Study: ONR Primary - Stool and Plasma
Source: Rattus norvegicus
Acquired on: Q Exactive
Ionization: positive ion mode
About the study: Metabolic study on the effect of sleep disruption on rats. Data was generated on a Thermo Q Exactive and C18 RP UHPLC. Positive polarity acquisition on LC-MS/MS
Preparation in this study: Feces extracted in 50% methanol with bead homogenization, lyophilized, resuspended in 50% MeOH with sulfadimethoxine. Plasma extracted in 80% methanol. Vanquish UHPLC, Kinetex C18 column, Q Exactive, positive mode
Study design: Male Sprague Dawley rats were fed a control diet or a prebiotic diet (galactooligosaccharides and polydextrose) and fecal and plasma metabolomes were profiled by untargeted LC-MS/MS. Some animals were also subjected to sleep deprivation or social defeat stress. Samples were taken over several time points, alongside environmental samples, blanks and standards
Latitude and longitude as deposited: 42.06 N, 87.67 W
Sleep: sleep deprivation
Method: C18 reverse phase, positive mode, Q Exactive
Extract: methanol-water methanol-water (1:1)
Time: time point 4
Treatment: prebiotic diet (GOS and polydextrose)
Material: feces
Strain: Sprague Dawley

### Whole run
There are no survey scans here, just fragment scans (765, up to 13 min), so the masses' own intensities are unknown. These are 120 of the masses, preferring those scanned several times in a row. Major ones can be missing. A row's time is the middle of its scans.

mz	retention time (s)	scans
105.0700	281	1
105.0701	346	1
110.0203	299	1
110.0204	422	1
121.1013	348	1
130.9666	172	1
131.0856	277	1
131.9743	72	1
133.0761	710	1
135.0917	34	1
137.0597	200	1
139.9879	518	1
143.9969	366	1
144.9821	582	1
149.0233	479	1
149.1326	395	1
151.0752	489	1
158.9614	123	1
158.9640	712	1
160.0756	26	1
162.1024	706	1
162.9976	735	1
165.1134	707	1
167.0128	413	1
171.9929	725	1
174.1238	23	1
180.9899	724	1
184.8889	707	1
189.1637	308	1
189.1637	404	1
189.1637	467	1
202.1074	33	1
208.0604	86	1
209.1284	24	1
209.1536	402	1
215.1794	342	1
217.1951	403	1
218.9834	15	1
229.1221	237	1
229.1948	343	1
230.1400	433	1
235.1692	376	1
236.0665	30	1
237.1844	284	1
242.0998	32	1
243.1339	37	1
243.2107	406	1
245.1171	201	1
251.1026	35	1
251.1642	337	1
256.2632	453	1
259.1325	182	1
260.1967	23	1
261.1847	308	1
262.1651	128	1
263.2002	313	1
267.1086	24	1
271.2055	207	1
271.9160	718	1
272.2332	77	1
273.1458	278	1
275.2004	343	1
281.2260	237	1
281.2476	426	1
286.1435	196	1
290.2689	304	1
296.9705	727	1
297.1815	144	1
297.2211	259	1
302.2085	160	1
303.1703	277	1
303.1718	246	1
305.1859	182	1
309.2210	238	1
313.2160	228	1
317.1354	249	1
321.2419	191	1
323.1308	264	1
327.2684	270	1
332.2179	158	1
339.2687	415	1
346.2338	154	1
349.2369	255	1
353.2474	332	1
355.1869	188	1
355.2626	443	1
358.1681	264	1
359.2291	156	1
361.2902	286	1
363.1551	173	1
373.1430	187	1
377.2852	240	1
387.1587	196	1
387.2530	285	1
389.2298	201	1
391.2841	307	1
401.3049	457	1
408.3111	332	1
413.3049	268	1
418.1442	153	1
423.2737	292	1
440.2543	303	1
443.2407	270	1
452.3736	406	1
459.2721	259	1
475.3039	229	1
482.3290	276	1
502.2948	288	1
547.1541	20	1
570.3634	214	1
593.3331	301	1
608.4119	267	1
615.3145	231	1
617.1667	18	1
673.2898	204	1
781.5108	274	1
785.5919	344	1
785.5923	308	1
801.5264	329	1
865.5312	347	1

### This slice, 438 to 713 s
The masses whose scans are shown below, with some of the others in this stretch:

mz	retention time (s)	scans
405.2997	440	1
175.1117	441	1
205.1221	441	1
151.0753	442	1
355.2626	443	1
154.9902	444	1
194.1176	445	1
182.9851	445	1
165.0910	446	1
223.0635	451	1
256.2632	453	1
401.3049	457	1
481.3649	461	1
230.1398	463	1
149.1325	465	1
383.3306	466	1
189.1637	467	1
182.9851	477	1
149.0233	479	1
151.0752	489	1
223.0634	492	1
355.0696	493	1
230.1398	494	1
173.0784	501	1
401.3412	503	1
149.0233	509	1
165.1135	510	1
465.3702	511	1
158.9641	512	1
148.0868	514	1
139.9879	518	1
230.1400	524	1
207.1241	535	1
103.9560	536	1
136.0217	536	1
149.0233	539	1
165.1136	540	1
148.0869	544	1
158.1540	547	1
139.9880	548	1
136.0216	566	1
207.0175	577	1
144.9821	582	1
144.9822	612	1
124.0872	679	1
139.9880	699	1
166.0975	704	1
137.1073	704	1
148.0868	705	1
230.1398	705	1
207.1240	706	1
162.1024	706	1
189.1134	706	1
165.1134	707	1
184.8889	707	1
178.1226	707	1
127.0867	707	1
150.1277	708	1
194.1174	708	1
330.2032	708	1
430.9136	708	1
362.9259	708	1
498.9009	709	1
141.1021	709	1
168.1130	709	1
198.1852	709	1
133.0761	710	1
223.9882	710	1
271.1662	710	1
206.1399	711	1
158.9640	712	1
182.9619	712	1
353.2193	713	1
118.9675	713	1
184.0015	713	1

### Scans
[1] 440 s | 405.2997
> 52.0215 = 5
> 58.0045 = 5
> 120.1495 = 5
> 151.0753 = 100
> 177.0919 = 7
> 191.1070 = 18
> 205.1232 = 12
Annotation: [M+H]+ of C25H40O4; probably 11'-Carboxy-gamma-chromanol, Cc1c(O)cc2c(c1C)OC(C)(CCCC(C)CCCC(C)CCC(=O)O)CC2 or a near isomer. Confidence 0.71. Class: Prenol lipids.
Assigned peaks: 151.0753: C9H11O2+; 177.0919: C11H13O2+; 191.1070: C12H15O2+; 205.1232: C13H17O2+

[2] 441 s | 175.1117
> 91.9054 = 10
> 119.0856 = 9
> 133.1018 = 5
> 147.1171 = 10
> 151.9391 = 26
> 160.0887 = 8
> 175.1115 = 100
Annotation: Ion formula C12H15O+; adduct and structure open.

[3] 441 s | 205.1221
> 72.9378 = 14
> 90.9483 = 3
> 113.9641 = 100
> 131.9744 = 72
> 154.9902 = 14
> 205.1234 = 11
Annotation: Reads as inorganic or metal-containing ion. Confidence 0.80.

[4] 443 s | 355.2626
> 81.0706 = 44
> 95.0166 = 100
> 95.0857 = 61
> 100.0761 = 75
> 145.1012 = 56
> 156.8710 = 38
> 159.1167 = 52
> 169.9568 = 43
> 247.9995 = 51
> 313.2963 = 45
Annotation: Ion formula C24H35O2+; adduct and structure open. This scan alone may not settle the call.

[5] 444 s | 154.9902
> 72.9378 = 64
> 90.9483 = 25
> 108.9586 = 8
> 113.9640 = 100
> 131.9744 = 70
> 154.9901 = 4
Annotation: Reads as inorganic or metal-containing ion. Confidence 0.80.

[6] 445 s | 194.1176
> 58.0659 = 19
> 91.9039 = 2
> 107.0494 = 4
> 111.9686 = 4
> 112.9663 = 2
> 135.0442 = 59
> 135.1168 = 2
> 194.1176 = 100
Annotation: Tentatively (4-carboxyphenyl)methyl-trimethylazanium, C[N+](C)(C)Cc1ccc(C(=O)O)cc1 (C11H16NO2, [M]+). Confidence 0.58.
Candidates for C11H16NO2 [M]+, with the chance of each: (4-carboxyphenyl)methyl-trimethylazanium, C[N+](C)(C)Cc1ccc(C(=O)O)cc1 0.58; (3-carboxyphenyl)methyl-trimethylazanium, C[N+](C)(C)Cc1cccc(C(=O)O)c1 0.06; other 0.36
Assigned peaks: 58.0659: C3H8N+; 107.0494: C7H7O+; 135.0442: C8H7O2+; 194.1176: precursor

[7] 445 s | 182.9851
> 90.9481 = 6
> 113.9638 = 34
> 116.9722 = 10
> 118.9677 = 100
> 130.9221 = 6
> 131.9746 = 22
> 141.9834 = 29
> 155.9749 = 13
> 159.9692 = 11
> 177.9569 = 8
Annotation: Reads as inorganic or metal-containing ion. Confidence 0.80.

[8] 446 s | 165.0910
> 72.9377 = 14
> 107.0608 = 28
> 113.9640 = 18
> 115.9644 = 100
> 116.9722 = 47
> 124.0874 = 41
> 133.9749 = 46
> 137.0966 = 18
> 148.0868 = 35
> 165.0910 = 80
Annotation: Best ion formula, uncertain: C10H13O2+. Some main peaks are unassigned, so the spectrum may be mixed.

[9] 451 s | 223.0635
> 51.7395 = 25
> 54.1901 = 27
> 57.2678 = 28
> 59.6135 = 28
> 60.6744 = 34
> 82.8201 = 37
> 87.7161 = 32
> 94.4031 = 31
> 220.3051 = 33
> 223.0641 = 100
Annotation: Reads as inorganic or metal-containing ion. This scan alone may not settle the call. Confidence 0.78.

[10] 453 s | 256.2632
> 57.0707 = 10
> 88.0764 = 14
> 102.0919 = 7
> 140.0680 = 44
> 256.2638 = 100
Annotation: Likely formula C16H33NO ([M+H]+, ion C16H34NO+).

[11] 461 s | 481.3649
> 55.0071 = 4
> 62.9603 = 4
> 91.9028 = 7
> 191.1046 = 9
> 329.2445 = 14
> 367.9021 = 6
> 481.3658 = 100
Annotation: Best ion formula, uncertain: C30H50NaO3+. This scan alone may not settle the call.

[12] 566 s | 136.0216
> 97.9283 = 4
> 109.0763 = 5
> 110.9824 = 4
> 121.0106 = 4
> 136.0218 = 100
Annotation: Best ion formula, uncertain: C7H6NS+.

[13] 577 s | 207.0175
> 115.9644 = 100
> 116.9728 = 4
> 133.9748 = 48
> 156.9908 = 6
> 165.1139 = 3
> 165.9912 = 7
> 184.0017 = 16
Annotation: Reads as inorganic or metal-containing ion. This scan alone may not settle the call. Confidence 0.78.

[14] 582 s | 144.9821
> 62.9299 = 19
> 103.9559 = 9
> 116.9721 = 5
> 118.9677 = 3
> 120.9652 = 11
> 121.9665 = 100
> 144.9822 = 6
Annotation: Reads as inorganic or metal-containing ion. Confidence 0.80.

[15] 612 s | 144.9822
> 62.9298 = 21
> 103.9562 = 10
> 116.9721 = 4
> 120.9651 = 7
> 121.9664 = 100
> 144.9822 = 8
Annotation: Reads as inorganic or metal-containing ion. Confidence 0.80.

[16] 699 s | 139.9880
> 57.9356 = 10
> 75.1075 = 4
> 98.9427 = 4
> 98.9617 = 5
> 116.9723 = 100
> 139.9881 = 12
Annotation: Reads as inorganic or metal-containing ion. Confidence 0.80.

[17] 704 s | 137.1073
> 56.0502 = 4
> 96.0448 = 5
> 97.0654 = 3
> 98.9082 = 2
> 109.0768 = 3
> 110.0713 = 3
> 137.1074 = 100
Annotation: Likely formula C8H12N2 ([M+H]+, ion C8H13N2+).

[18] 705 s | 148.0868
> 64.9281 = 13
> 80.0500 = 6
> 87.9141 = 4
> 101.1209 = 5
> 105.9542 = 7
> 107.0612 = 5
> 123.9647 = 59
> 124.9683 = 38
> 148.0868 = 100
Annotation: Best ion formula, uncertain: C8H10N3+.

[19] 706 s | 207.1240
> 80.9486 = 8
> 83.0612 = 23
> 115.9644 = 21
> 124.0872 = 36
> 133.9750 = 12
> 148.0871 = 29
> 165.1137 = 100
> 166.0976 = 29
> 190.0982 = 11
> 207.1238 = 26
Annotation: Ion formula C10H15N4O+; adduct and structure open. This scan alone may not settle the call. Confidence 0.93.
Assigned peaks: 83.0612: C4H7N2+; 124.0872: C6H10N3+; 148.0871: C8H10N3+; 165.1137: C8H13N4+; 166.0976: C8H12N3O+; 190.0982: C10H12N3O+; 207.1238: precursor

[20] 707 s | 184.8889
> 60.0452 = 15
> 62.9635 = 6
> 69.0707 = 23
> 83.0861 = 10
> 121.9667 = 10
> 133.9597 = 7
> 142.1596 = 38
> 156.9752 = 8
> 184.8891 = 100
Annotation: Reads as inorganic or metal-containing ion. This scan alone may not settle the call. Confidence 0.78.

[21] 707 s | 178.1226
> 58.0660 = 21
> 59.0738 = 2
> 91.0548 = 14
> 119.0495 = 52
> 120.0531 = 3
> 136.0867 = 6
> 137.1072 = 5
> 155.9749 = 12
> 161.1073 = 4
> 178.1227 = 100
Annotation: Likely formula C11H16NO ([M]+, ion C11H16NO+). Confidence 0.87.
Candidates for C11H16NO [M]+, with the chance of each: trimethyl(phenacyl)azanium, C[N+](C)(C)CC(=O)c1ccccc1 0.15; (2-formylphenyl)methyl-trimethylazanium, C[N+](C)(C)Cc1ccccc1C=O 0.13; (4-formylphenyl)methyl-trimethylazanium, C[N+](C)(C)Cc1ccc(C=O)cc1 0.04; other 0.68
Assigned peaks: 58.0660: C3H8N+; 91.0548: C7H7+; 119.0495: C8H7O+; 178.1227: precursor

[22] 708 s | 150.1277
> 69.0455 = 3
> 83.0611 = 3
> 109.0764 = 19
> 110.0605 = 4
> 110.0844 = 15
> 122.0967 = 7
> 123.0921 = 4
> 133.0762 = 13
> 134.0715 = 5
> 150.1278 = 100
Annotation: Ion formula C10H16N+; adduct and structure open.

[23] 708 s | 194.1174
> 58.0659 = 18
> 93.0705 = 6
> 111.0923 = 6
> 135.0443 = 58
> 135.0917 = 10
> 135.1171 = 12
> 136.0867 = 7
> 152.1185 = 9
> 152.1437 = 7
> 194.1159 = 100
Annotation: Mass differences fit C3H9N to 135.0443. By mass alone: 152.1185 C8H14N3+, 136.0867 C7H10N3+, 135.1171 C10H15+, 135.0917 C8H11N2+, 93.0705 C7H9+.

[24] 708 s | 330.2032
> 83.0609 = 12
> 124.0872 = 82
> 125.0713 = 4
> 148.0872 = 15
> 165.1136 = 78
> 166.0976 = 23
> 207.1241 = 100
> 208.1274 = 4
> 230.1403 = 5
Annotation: By mass alone: 166.0976 C8H12N3O+, 165.1136 C8H13N4+, 124.0872 C6H10N3+, 83.0609 C4H7N2+.

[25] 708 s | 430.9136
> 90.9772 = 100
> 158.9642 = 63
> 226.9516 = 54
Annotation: Reads as salt cluster ion. Confidence 0.84.

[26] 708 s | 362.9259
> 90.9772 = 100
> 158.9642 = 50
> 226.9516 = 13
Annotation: Reads as salt cluster ion. Confidence 0.94.

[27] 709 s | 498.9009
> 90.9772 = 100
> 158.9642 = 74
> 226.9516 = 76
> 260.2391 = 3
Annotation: Reads as salt cluster ion. Confidence 0.96.

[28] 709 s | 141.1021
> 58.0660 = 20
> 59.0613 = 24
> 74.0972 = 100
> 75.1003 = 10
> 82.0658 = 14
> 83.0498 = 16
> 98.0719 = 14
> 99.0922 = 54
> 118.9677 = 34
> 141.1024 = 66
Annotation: Likely formula C7H12N2O ([M+H]+, ion C7H13N2O+). Confidence 0.89.
Assigned peaks: 58.0660: C3H8N+; 59.0613: C2H7N2+; 74.0972: C4H12N+; 82.0658: C5H8N+; 83.0498: C5H7O+; 99.0922: C5H11N2+; 141.1024: precursor

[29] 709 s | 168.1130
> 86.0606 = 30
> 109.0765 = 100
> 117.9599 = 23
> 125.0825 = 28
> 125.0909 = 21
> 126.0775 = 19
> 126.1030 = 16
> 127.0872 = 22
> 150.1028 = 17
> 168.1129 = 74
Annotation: Likely formula C8H13N3O ([M+H]+, ion C8H14N3O+). Confidence 0.85.
Assigned peaks: 86.0606: C4H8NO+; 109.0765: C6H9N2+; 126.1030: C6H12N3+; 127.0872: C6H11N2O+; 150.1028: C8H12N3+; 168.1129: precursor

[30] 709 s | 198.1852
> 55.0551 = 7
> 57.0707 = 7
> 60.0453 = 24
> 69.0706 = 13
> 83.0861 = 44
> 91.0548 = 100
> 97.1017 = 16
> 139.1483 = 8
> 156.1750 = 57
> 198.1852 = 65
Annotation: Likely formula C12H23NO ([M+H]+, ion C12H24NO+). Confidence 0.86.
Assigned peaks: 55.0551: C4H7+; 57.0707: C4H9+; 60.0453: C2H6NO+; 69.0706: C5H9+; 83.0861: C6H11+; 91.0548: C7H7+; 97.1017: C7H13+; 139.1483: C10H19+; 156.1750: C10H22N+; 198.1852: precursor

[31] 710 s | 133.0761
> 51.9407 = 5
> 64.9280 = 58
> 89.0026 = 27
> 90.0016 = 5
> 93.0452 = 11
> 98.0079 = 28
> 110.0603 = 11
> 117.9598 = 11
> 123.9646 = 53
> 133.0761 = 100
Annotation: Best ion formula, uncertain: C8H9N2+. May be an in-source fragment. Some main peaks are unassigned, so the spectrum may be mixed.

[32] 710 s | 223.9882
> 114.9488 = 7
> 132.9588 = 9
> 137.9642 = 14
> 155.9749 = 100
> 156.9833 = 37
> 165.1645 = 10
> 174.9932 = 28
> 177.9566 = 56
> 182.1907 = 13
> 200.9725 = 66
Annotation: Reads as inorganic or metal-containing ion. Confidence 0.80.

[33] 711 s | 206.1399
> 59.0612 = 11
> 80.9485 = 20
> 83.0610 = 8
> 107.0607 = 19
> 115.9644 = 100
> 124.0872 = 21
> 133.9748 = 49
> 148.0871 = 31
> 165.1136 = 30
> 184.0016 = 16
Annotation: Ion formula C10H16N5+; adduct and structure open. Some main peaks are unassigned, so the spectrum may be mixed.

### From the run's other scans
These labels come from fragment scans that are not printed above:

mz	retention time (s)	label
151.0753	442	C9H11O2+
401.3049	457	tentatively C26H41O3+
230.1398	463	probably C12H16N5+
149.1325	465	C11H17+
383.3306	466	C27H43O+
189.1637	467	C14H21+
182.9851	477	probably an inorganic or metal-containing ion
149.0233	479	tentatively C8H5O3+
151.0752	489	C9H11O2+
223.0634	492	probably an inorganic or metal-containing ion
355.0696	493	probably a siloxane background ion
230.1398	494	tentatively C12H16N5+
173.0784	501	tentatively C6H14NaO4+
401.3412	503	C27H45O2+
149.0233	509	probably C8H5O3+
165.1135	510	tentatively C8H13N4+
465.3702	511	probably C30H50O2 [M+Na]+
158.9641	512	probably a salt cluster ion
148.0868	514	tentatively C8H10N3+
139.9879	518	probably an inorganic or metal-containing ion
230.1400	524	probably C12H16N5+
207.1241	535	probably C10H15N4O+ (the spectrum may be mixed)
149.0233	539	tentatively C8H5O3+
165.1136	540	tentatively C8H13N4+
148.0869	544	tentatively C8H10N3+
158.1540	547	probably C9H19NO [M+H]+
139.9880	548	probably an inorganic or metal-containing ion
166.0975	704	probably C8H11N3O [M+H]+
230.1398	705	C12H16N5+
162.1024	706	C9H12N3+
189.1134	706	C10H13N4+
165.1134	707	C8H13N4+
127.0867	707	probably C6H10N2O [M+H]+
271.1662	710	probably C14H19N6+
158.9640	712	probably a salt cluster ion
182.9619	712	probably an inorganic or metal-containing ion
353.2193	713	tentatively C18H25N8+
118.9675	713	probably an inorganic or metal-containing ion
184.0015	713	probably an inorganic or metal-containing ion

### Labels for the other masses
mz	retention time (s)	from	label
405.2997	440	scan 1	likely 11'-Carboxy-gamma-chromanol or an isomer, C25H40O4 [M+H]+
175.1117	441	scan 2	probably C12H15O+
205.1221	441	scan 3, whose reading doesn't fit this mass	not assigned
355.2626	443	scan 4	probably C24H35O2+
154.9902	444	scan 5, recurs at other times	probably an inorganic or metal-containing ion (perhaps background, or a peak's tail)
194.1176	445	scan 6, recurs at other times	tentatively (4-carboxyphenyl)methyl-trimethylazanium, C11H16NO2 [M]+, usually a lab contaminant (perhaps background, or a peak's tail)
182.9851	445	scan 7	probably an inorganic or metal-containing ion
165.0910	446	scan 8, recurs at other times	tentatively C10H13O2+ (the spectrum may be mixed) (perhaps background, or a peak's tail)
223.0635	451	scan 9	probably an inorganic or metal-containing ion
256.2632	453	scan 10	probably C16H33NO [M+H]+
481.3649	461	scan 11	tentatively C30H50NaO3+
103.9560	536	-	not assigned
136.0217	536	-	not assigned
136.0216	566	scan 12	tentatively C7H6NS+
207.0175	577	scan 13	probably an inorganic or metal-containing ion
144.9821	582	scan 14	probably an inorganic or metal-containing ion
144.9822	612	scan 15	probably an inorganic or metal-containing ion
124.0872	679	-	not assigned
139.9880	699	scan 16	probably an inorganic or metal-containing ion
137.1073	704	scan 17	probably C8H12N2 [M+H]+
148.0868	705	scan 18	tentatively C8H10N3+
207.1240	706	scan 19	probably C10H15N4O+
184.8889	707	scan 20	probably an inorganic or metal-containing ion
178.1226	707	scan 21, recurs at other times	probably C11H16NO [M]+ (perhaps background, or a peak's tail)
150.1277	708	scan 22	probably C10H16N+
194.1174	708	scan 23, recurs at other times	not assigned (perhaps background, or a peak's tail)
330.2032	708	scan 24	not assigned
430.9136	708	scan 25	probably a salt cluster ion
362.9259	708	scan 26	probably a salt cluster ion
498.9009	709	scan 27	probably a salt cluster ion
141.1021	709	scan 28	probably C7H12N2O [M+H]+
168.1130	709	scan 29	probably C8H13N3O [M+H]+
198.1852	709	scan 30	probably C12H23NO [M+H]+
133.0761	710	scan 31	tentatively C8H9N2+ (the spectrum may be mixed)
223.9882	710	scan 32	probably an inorganic or metal-containing ion
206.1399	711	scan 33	probably C10H16N5+ (the spectrum may be mixed)